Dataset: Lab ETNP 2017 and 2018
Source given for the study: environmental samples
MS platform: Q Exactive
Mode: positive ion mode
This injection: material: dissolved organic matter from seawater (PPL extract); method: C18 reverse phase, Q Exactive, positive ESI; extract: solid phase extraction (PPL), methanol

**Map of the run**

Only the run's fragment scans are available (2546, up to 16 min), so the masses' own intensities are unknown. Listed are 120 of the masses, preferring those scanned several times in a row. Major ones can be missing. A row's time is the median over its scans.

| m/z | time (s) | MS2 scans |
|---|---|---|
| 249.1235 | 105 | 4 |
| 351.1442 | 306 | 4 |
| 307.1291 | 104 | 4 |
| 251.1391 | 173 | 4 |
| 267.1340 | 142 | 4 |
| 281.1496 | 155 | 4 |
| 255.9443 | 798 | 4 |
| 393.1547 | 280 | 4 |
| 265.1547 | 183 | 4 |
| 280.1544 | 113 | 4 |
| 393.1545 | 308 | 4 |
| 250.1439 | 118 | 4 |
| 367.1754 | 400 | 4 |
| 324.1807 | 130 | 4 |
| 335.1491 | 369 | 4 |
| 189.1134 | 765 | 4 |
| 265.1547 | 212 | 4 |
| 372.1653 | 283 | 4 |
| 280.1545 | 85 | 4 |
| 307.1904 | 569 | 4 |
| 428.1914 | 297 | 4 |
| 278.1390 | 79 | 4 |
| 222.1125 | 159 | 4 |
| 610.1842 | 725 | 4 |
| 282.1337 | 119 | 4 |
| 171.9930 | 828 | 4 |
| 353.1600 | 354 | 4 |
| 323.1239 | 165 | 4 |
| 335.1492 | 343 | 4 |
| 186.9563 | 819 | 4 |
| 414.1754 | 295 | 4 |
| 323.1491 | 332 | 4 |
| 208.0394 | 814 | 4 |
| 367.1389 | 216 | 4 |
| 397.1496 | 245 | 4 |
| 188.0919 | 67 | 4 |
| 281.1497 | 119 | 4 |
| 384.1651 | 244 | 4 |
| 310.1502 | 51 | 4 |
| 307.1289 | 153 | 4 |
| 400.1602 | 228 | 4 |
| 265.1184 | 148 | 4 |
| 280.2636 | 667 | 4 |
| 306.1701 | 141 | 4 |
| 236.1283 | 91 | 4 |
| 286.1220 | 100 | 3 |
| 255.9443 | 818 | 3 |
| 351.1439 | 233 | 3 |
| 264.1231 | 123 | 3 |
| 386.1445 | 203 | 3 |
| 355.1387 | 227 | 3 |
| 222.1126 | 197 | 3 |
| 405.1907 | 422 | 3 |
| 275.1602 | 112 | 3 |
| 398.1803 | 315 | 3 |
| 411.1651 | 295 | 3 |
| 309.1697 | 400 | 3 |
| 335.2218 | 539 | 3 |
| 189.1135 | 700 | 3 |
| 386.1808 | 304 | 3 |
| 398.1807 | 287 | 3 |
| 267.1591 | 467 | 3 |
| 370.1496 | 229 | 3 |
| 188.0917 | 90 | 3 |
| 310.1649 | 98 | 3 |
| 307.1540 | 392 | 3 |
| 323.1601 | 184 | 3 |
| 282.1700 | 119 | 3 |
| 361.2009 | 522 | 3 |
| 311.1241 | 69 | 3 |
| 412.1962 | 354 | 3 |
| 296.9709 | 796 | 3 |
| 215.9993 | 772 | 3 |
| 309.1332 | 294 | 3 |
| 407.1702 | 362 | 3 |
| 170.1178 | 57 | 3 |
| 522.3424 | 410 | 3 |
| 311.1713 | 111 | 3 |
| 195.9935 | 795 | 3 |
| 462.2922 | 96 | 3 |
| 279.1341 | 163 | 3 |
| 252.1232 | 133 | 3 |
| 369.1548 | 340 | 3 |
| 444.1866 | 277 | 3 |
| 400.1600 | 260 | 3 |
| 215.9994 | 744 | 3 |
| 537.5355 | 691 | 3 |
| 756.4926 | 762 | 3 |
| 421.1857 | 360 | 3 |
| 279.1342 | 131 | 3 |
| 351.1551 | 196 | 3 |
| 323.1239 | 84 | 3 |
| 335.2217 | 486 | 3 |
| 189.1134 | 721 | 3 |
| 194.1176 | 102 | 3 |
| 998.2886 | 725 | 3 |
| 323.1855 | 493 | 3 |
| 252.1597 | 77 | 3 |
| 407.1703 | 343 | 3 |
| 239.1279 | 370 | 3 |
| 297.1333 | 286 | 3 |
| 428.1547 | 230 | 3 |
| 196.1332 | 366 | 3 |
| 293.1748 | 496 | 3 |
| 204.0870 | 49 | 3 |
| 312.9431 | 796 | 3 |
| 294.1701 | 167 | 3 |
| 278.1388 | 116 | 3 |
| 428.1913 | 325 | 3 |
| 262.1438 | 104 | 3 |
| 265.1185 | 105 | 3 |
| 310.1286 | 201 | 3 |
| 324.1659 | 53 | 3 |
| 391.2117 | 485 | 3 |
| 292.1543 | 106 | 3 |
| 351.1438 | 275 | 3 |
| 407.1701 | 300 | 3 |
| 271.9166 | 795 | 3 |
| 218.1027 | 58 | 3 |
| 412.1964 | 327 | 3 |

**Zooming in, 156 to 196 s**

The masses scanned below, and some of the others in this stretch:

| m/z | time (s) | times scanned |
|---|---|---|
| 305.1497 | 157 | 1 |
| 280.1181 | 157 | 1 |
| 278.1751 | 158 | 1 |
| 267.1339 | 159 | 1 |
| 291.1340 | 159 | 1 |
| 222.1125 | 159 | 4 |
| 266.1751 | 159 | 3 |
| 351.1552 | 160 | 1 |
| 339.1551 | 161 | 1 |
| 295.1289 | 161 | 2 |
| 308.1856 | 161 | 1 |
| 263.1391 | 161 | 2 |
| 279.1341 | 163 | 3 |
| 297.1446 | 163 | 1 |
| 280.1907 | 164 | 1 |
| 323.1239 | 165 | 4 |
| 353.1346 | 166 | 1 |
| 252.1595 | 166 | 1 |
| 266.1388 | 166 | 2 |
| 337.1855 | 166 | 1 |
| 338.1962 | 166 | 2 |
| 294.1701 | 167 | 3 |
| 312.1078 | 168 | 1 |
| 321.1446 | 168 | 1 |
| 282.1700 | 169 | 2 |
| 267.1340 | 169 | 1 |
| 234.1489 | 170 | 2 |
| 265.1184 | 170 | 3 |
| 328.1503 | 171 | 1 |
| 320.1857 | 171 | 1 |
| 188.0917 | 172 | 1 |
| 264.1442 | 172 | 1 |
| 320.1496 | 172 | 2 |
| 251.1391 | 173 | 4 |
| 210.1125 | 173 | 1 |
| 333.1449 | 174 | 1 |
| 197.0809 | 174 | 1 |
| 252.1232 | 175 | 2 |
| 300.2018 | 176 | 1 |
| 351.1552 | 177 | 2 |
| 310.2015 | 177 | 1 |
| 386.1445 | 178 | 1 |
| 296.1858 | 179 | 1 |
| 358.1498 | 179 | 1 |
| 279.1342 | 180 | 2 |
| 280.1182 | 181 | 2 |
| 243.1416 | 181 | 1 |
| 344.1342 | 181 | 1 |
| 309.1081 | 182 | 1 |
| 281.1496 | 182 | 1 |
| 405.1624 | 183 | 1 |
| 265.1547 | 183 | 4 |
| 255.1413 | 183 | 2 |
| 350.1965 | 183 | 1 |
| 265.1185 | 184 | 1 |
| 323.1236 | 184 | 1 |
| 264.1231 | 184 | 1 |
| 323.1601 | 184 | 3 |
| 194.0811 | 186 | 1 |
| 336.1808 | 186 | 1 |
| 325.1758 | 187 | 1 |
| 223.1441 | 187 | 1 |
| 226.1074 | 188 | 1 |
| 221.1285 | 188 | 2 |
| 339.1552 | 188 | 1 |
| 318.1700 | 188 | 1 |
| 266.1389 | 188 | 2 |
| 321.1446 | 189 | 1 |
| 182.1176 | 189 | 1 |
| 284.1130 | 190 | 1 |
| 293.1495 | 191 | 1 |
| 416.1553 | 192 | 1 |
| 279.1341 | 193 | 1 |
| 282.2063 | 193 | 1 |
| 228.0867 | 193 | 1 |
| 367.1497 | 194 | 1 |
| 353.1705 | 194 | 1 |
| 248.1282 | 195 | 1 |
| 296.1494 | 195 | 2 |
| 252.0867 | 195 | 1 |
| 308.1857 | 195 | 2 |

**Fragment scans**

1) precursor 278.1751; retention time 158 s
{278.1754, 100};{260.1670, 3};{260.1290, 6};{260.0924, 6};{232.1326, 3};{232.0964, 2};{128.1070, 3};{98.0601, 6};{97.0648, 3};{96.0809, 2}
Ion formula C16H24NO3+; adduct and structure open. Confidence 0.90.
Fragment ions:
  m/z 96.0809 C6H10N+
  m/z 97.0648 C6H9O+
  m/z 98.0601 C5H8NO+
  m/z 128.1070 C7H14NO+
  m/z 232.1326 C14H18NO2+ loss of C2H6O
  m/z 278.1754 precursor

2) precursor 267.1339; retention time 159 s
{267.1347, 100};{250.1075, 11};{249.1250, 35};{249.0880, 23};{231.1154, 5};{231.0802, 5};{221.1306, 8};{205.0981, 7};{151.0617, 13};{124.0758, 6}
Best ion formula, uncertain: C13H19N2O4+.

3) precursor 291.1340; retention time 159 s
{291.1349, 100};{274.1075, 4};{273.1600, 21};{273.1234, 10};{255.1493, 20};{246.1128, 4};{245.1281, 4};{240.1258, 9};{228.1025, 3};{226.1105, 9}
Best ion formula, uncertain: C15H19N2O4+.

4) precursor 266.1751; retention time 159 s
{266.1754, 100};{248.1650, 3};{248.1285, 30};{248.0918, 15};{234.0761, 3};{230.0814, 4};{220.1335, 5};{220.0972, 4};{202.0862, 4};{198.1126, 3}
Best ion formula, uncertain: C15H24NO3+.

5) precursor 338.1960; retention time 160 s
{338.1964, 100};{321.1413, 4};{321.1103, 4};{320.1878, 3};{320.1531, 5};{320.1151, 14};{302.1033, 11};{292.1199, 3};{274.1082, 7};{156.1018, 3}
Best ion formula, uncertain: C18H28NO5+. This ion alone may not settle the call.

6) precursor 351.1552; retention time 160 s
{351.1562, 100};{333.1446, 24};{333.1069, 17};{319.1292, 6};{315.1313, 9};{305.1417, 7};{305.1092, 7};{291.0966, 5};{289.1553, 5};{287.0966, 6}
C17H23N2O6+; most likely C17H22N2O6 as [M+H]+. No structure assigned. This scan alone may not settle the call. Confidence 0.74.
Fragment ions:
  m/z 289.1553 C16H21N2O3+ loss of CH2O3
  m/z 291.0966 C14H15N2O5+ loss of C3H8O
  m/z 319.1292 C16H19N2O5+ loss of CH4O
  m/z 333.1446 C17H21N2O5+ loss of H2O
  m/z 351.1562 precursor

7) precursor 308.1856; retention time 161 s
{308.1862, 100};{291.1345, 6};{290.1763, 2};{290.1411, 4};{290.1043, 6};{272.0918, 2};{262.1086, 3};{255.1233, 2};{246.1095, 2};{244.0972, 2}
Best ion formula, uncertain: C17H26NO4+. This scan alone may not settle the call.

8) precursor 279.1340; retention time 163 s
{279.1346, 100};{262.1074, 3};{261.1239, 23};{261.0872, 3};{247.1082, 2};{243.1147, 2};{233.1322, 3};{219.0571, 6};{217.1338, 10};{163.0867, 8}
Ion formula C14H19N2O4+; adduct and structure open. This scan alone may not settle the call. Confidence 0.93.
Fragment ions:
  m/z 163.0867 C9H11N2O+
  m/z 217.1338 C13H17N2O+ loss of CH2O3
  m/z 247.1082 C13H15N2O3+ loss of CH4O
  m/z 261.1239 C14H17N2O3+ loss of H2O
  m/z 262.1074 C14H16NO4+ loss of NH3
  m/z 279.1346 precursor

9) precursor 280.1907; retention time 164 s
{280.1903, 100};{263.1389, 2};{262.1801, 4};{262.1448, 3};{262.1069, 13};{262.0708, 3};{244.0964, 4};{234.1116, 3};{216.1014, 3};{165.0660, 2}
Best ion formula, uncertain: C16H26NO3+. This scan alone may not settle the call.

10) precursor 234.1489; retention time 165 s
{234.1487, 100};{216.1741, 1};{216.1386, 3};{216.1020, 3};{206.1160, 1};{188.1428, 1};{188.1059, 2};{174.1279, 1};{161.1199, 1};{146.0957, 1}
Ion formula C14H20NO2+; adduct and structure open. Confidence 0.93.
Fragment ions:
  m/z 146.0957 C10H12N+ loss of C4H8O2
  m/z 161.1199 C11H15N+•
  m/z 174.1279 C12H16N+ loss of C2H4O2
  m/z 188.1428 C13H18N+ loss of CH2O2
  m/z 216.1386 C14H18NO+ loss of H2O
  m/z 234.1487 precursor

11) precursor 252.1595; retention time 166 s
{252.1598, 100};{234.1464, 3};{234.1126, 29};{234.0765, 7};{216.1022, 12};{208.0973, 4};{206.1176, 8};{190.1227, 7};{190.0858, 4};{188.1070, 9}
Best ion formula, uncertain: C14H22NO3+.

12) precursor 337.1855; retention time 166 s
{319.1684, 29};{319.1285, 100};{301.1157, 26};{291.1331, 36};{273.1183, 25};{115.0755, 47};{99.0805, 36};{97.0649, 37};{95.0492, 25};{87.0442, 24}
Small ions: 115.0755 C6H11O2+, 99.0805 C6H11O+, 97.0649 C6H9O+, 95.0492 C6H7O+, 87.0442 C4H7O2+. No confident formula. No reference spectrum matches.

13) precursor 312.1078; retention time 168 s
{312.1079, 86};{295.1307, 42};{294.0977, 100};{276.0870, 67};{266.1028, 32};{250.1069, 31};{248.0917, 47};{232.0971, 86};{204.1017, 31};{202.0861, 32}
C14H18NO7+; most likely C14H17NO7 as [M+H]+. No structure assigned. Confidence 0.83.
Fragment ions:
  m/z 202.0861 C12H12NO2+
  m/z 204.1017 C12H14NO2+
  m/z 232.0971 C13H14NO3+ loss of CH4O4
  m/z 248.0917 C13H14NO4+ loss of CH2O2 + H2O
  m/z 250.1069 C13H16NO4+ loss of CH2O3
  m/z 266.1028 C13H16NO5+ loss of CH2O2
  m/z 276.0870 C14H14NO5+ loss of 2 H2O
  m/z 294.0977 C14H16NO6+ loss of H2O
  m/z 312.1079 precursor

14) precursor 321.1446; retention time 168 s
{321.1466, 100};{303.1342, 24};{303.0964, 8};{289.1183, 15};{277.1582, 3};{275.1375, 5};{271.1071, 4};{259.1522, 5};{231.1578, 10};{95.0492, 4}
Best ion formula, uncertain: C16H21N2O5+. This scan alone may not settle the call. Confidence 0.87.
Fragment ions:
  m/z 95.0492 C6H7O+
  m/z 271.1071 C15H15N2O3+
  m/z 289.1183 C15H17N2O4+ loss of CH4O
  m/z 303.1342 C16H19N2O4+ loss of H2O
  m/z 321.1466 precursor

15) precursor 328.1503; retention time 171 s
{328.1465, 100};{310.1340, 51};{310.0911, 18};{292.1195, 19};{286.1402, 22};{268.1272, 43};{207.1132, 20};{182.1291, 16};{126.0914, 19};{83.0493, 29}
Neutral losses: C2H2O to 286.1402. Small ions: 126.0914 C7H12NO+, 83.0493 C5H7O+. No confident formula. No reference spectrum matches.

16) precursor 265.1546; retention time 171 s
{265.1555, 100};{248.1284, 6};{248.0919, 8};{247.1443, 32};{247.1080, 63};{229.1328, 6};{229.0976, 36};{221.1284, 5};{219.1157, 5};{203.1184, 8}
Ion formula C14H21N2O3+; adduct and structure open. This scan alone may not settle the call.

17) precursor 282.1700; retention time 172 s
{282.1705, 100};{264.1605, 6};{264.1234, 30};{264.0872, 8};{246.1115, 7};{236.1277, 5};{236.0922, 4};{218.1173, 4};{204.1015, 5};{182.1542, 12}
C15H24NO4+; most likely C15H23NO4 as [M+H]+. No structure assigned.

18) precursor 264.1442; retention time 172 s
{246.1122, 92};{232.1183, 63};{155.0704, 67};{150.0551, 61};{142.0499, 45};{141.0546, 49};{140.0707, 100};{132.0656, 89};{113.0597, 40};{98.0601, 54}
C11H22NO6+; most likely C11H21NO6 as [M+H]+. No structure assigned. Confidence 0.85.
Fragment ions:
  m/z 98.0601 C5H8NO+
  m/z 113.0597 C6H9O2+
  m/z 132.0656 C5H10NO3+
  m/z 140.0707 C7H10NO2+
  m/z 141.0546 C7H9O3+
  m/z 142.0499 C6H8NO3+
  m/z 150.0551 C8H8NO2+
  m/z 155.0704 C8H11O3+
  m/z 232.1183 C10H18NO5+ loss of CH4O

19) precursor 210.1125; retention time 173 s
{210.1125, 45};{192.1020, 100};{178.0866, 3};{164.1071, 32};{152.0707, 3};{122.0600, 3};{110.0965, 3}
C11H16NO3+; most likely C11H15NO3 as [M+H]+. No structure assigned. Confidence 0.97.
Fragment ions:
  m/z 164.1071 C10H14NO+ loss of CH2O2
  m/z 192.1020 C11H14NO2+ loss of H2O
  m/z 210.1125 precursor

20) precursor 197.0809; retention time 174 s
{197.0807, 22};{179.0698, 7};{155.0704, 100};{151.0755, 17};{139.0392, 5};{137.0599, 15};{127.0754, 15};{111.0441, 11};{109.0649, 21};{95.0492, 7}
Ion formula C10H13O4+; adduct and structure open. Confidence 1.00.
Fragment ions:
  m/z 95.0492 C6H7O+
  m/z 109.0649 C7H9O+ loss of C3H4O3
  m/z 111.0441 C6H7O2+ loss of C4H6O2
  m/z 127.0754 C7H11O2+ loss of C3H2O2
  m/z 137.0599 C8H9O2+ loss of C2H4O2
  m/z 139.0392 C7H7O3+ loss of C3H6O
  m/z 151.0755 C9H11O2+ loss of CH2O2
  m/z 155.0704 C8H11O3+ loss of C2H2O
  m/z 179.0698 C10H11O3+ loss of H2O
  m/z 197.0807 precursor

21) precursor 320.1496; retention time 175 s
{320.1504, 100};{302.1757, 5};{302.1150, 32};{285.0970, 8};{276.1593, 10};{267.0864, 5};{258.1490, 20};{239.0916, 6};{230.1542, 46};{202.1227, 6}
C17H22NO5+; most likely C17H21NO5 as [M+H]+. No structure assigned. Confidence 0.85.
Fragment ions:
  m/z 202.1227 C13H16NO+
  m/z 230.1542 C15H20NO+ loss of C2H2O4
  m/z 239.0916 C12H15O5+ loss of C5H7N
  m/z 258.1490 C16H20NO2+ loss of CH2O3
  m/z 276.1593 C16H22NO3+ loss of CO2
  m/z 302.1150 C17H18O5+•
  m/z 320.1504 precursor

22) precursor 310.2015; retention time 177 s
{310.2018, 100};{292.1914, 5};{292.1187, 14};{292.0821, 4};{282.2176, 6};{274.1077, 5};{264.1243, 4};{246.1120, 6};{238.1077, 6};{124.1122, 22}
Best ion formula, uncertain: C17H28NO4+. This scan alone may not settle the call.

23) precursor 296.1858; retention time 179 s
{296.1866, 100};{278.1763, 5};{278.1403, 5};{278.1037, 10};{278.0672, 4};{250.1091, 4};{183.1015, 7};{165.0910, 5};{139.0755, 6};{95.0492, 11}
Best ion formula, uncertain: C16H26NO4+. Confidence 0.80.
Fragment ions:
  m/z 95.0492 C6H7O+
  m/z 139.0755 C8H11O2+
  m/z 165.0910 C10H13O2+
  m/z 183.1015 C10H15O3+
  m/z 278.1763 C16H24NO3+ loss of H2O
  m/z 296.1866 precursor

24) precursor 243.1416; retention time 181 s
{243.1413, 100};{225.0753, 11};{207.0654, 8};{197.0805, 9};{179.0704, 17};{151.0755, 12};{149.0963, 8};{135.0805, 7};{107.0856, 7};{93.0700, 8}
Small ions: 107.0856 C8H11+, 93.0700 C7H9+. No confident formula. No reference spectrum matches.

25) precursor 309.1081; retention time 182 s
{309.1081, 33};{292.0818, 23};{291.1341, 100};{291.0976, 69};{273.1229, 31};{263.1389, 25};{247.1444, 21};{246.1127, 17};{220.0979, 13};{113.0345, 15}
Best ion formula, uncertain: C14H17N2O6+.

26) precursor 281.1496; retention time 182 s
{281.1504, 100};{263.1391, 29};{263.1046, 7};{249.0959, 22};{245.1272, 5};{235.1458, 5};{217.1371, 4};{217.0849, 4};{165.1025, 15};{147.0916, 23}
Best ion formula, uncertain: C14H21N2O4+. Confidence 0.89.
Fragment ions:
  m/z 147.0916 C9H11N2+
  m/z 165.1025 C9H13N2O+
  m/z 263.1391 C14H19N2O3+ loss of H2O
  m/z 281.1504 precursor

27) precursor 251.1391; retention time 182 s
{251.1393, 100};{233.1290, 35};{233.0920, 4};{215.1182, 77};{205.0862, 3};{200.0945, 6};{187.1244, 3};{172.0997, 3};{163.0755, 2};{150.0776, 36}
C13H19N2O3+; most likely C13H18N2O3 as [M+H]+. No structure assigned. Confidence 0.72.
Fragment ions:
  m/z 215.1182 C13H15N2O+ loss of 2 H2O
  m/z 233.1290 C13H17N2O2+ loss of H2O
  m/z 251.1393 precursor

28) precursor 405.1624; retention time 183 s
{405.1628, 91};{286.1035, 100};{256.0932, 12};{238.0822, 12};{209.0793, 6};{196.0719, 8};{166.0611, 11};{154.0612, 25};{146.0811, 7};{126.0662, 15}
Small ions: 154.0612 C6H8N3O2+, 146.0811 C6H12NO3+, 126.0662 C5H8N3O+. Candidate ion formulas, none certain: C15H25N4O9+ 0.11. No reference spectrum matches.

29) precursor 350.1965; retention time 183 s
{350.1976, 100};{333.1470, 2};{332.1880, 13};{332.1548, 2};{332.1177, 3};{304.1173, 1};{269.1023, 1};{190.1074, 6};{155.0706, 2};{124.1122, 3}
Best ion formula, uncertain: C19H28NO5+.

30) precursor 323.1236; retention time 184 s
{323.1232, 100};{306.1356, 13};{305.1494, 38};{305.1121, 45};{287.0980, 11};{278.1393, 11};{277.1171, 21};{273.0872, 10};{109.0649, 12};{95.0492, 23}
C15H19N2O6+; most likely C15H18N2O6 as [M+H]+. No structure assigned.

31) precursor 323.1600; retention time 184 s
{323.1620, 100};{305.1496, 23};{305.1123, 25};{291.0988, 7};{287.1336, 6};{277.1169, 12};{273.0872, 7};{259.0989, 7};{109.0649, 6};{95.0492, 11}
Best ion formula, uncertain: C16H23N2O5+. This scan alone may not settle the call. Confidence 0.80.
Fragment ions:
  m/z 95.0492 C6H7O+
  m/z 109.0649 C7H9O+
  m/z 305.1496 C16H21N2O4+ loss of H2O
  m/z 323.1620 precursor

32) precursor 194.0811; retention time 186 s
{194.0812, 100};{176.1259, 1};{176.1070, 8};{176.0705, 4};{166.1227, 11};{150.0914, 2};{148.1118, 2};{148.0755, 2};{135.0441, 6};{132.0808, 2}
Ion formula C10H12NO3+; adduct and structure open.

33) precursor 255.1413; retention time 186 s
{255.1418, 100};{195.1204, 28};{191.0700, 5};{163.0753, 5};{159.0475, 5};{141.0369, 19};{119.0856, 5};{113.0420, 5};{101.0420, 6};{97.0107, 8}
Ion formula C14H23O2S+; adduct and structure open. Confidence 0.99.
Fragment ions:
  m/z 97.0107 C5H5S+
  m/z 101.0420 C5H9S+
  m/z 113.0420 C6H9S+
  m/z 119.0856 C9H11+
  m/z 141.0369 C7H9OS+
  m/z 159.0475 C7H11O2S+ loss of C7H12
  m/z 163.0753 C10H11O2+
  m/z 195.1204 C12H19S+ loss of C2H4O2
  m/z 255.1418 precursor

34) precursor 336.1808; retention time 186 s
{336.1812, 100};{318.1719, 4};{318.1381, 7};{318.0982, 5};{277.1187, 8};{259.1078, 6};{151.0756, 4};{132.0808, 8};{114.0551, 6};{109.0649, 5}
C18H26NO5+; most likely C18H25NO5 as [M+H]+. No structure assigned. Confidence 0.85.
Chance of each structure for C18H25NO5 [M+H]+:
  0.24 Senecionine, CC=C1CC(C)C(C)(O)C(=O)OCC2=CCN3CCC(OC1=O)C23
  0.04 COc1cccc(C(C)(CC(=O)O)NC(=O)CCC2CCCO2)c1
  0.72 something else
Fragment ions:
  m/z 109.0649 C7H9O+
  m/z 114.0551 C5H8NO2+
  m/z 132.0808 C9H10N+
  m/z 151.0756 C9H11O2+
  m/z 336.1812 precursor

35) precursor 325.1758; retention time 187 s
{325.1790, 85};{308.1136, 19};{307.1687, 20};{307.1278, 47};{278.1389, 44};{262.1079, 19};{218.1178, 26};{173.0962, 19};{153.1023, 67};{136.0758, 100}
Small ions: 153.1023 C8H13N2O+, 136.0758 C8H10NO+. Commonly read as 136.0758 (tyrosine immonium), though other structures fit. No confident formula. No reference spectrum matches.

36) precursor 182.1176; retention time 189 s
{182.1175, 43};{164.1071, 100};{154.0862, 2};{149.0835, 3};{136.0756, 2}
Ion formula C10H16NO2+; adduct and structure open. Confidence 1.00.
Fragment ions:
  m/z 164.1071 C10H14NO+ loss of H2O
  m/z 182.1175 precursor

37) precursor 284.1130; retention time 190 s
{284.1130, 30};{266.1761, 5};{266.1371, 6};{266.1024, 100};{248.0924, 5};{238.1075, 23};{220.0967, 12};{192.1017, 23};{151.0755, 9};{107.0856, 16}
C13H18NO6+; most likely C13H17NO6 as [M+H]+. No structure assigned. Confidence 0.95.
Fragment ions:
  m/z 107.0856 C8H11+
  m/z 151.0755 C9H11O2+
  m/z 192.1017 C11H14NO2+ loss of C2H4O4
  m/z 220.0967 C12H14NO3+ loss of CH2O2 + H2O
  m/z 238.1075 C12H16NO4+ loss of CH2O2
  m/z 248.0924 C13H14NO4+ loss of 2 H2O
  m/z 266.1024 C13H16NO5+ loss of H2O
  m/z 284.1130 precursor

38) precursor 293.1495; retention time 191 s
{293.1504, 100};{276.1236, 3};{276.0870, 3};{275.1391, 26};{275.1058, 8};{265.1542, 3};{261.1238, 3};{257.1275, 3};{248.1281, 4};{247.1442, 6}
Ion formula C15H21N2O4+; adduct and structure open. May be an in-source fragment. Confidence 1.00.
Fragment ions:
  m/z 247.1442 C14H19N2O2+ loss of CH2O2
  m/z 248.1281 C14H18NO3+ loss of CH3NO
  m/z 261.1238 C14H17N2O3+ loss of CH4O
  m/z 265.1542 C14H21N2O3+ loss of CO
  m/z 275.1391 C15H19N2O3+ loss of H2O
  m/z 276.1236 C15H18NO4+ loss of NH3
  m/z 293.1504 precursor

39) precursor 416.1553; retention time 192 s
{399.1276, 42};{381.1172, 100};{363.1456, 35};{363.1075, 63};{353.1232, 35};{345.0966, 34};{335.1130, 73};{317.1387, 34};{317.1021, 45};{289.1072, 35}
C18H26NO10+; most likely C18H22O10 as [M+NH4]+. No structure assigned. Confidence 0.96.
Fragment ions:
  m/z 289.1072 C16H17O5+
  m/z 317.1021 C17H17O6+
  m/z 335.1130 C17H19O7+
  m/z 345.0966 C18H17O7+
  m/z 353.1232 C17H21O8+ loss of CH5NO2
  m/z 363.1075 C18H19O8+ loss of 2 H2O + NH3
  m/z 381.1172 C18H21O9+ loss of H2O + NH3
  m/z 399.1276 C18H23O10+ loss of NH3

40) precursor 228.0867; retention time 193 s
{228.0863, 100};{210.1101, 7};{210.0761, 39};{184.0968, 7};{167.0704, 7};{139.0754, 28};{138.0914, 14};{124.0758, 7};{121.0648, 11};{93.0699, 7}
C10H14NO5+; most likely C10H13NO5 as [M+H]+. No structure assigned. Confidence 0.85.
Fragment ions:
  m/z 93.0699 C7H9+
  m/z 121.0648 C8H9O+
  m/z 124.0758 C7H10NO+
  m/z 138.0914 C8H12NO+ loss of C2H2O4
  m/z 139.0754 C8H11O2+ loss of C2H3NO3
  m/z 167.0704 C9H11O3+ loss of CH3NO2
  m/z 184.0968 C9H14NO3+ loss of CO2
  m/z 210.0761 C10H12NO4+ loss of H2O
  m/z 228.0863 precursor

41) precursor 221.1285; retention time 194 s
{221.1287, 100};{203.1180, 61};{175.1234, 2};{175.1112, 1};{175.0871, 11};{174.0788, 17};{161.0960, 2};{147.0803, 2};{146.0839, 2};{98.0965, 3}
C12H17N2O2+; most likely C12H16N2O2 as [M+H]+. No structure assigned. Confidence 0.91.
Fragment ions:
  m/z 98.0965 C6H12N+
  m/z 174.0788 C10H10N2O+•
  m/z 175.0871 C10H11N2O+ loss of C2H6O
  m/z 203.1180 C12H15N2O+ loss of H2O
  m/z 221.1287 precursor

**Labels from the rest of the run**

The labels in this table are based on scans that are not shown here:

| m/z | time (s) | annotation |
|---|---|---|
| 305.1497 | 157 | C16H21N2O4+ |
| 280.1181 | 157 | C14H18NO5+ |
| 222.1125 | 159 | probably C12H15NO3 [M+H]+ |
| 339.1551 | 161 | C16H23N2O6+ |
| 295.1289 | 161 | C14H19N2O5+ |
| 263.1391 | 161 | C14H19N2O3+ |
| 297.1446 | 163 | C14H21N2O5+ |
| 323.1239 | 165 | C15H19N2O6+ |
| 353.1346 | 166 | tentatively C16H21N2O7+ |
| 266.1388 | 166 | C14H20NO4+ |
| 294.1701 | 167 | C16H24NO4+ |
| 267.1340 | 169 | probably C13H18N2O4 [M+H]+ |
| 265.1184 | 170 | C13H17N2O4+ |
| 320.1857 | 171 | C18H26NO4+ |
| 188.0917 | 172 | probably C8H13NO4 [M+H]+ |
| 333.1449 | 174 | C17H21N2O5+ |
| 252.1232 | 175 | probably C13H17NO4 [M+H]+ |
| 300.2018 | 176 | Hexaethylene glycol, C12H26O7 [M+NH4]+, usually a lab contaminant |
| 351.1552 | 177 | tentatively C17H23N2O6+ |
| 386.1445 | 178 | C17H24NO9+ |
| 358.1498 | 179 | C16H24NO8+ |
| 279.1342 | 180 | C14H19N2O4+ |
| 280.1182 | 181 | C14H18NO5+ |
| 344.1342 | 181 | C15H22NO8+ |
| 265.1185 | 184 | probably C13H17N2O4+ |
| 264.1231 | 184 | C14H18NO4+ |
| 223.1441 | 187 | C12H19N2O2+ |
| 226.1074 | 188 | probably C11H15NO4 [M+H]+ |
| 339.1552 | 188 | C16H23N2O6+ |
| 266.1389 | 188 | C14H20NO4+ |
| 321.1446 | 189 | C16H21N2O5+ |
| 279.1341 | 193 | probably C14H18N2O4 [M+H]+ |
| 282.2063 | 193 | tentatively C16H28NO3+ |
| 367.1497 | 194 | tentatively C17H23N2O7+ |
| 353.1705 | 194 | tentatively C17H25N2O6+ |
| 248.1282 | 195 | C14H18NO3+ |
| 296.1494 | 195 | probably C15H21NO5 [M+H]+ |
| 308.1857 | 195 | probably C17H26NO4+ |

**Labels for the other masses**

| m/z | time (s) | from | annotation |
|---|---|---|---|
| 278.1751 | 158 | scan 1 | C16H24NO3+ |
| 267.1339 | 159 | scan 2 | tentatively C13H19N2O4+ |
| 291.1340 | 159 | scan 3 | tentatively C15H19N2O4+ |
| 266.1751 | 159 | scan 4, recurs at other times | tentatively C15H24NO3+ (perhaps background, or a peak's tail) |
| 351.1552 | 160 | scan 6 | probably C17H22N2O6 [M+H]+ |
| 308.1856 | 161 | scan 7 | tentatively C17H26NO4+ |
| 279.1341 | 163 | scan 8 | probably C14H19N2O4+ |
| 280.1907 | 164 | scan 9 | tentatively C16H26NO3+ |
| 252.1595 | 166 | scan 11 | tentatively C14H22NO3+ |
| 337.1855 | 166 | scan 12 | unknown |
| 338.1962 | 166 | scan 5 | tentatively C18H28NO5+ |
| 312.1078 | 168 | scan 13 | probably C14H17NO7 [M+H]+ |
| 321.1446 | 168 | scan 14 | tentatively C16H21N2O5+ |
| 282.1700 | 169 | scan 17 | probably C15H23NO4 [M+H]+ |
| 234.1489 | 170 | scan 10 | C14H20NO2+ |
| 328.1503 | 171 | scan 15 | unknown |
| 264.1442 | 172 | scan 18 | probably C11H21NO6 [M+H]+ |
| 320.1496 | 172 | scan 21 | probably C17H21NO5 [M+H]+ |
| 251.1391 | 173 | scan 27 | probably C13H18N2O3 [M+H]+ |
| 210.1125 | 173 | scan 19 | probably C11H15NO3 [M+H]+ |
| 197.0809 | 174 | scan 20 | C10H13O4+ |
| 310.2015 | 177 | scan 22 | tentatively C17H28NO4+ |
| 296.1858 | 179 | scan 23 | tentatively C16H26NO4+ |
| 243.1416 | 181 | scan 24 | unknown |
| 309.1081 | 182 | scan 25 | tentatively C14H17N2O6+ |
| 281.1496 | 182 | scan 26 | tentatively C14H21N2O4+ |
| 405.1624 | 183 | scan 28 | unknown |
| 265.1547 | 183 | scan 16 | probably C14H21N2O3+ |
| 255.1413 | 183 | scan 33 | C14H23O2S+ |
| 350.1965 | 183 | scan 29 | tentatively C19H28NO5+ |
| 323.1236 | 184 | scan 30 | probably C15H18N2O6 [M+H]+ |
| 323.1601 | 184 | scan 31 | tentatively C16H23N2O5+ |
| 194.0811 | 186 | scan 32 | probably C10H12NO3+ |
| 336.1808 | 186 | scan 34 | probably C18H25NO5 [M+H]+ |
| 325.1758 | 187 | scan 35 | unknown |
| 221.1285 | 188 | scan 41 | probably C12H16N2O2 [M+H]+ |
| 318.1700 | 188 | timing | probably [M+H-H2O]+ of the molecule that gives 336.1808 (C18H25NO5) |
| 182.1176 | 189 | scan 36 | C10H16NO2+ |
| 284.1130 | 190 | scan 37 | probably C13H17NO6 [M+H]+ |
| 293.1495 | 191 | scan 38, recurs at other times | C15H21N2O4+ (perhaps background, or a peak's tail) |
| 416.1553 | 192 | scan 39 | probably C18H22O10 [M+NH4]+ |
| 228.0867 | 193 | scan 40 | probably C10H13NO5 [M+H]+ |
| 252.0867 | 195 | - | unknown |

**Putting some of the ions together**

- At 186 s, 2 masses probably come from one molecule, C18H25NO5: 336.1808 [M+H]+ and 318.1700 [M+H-H2O]+.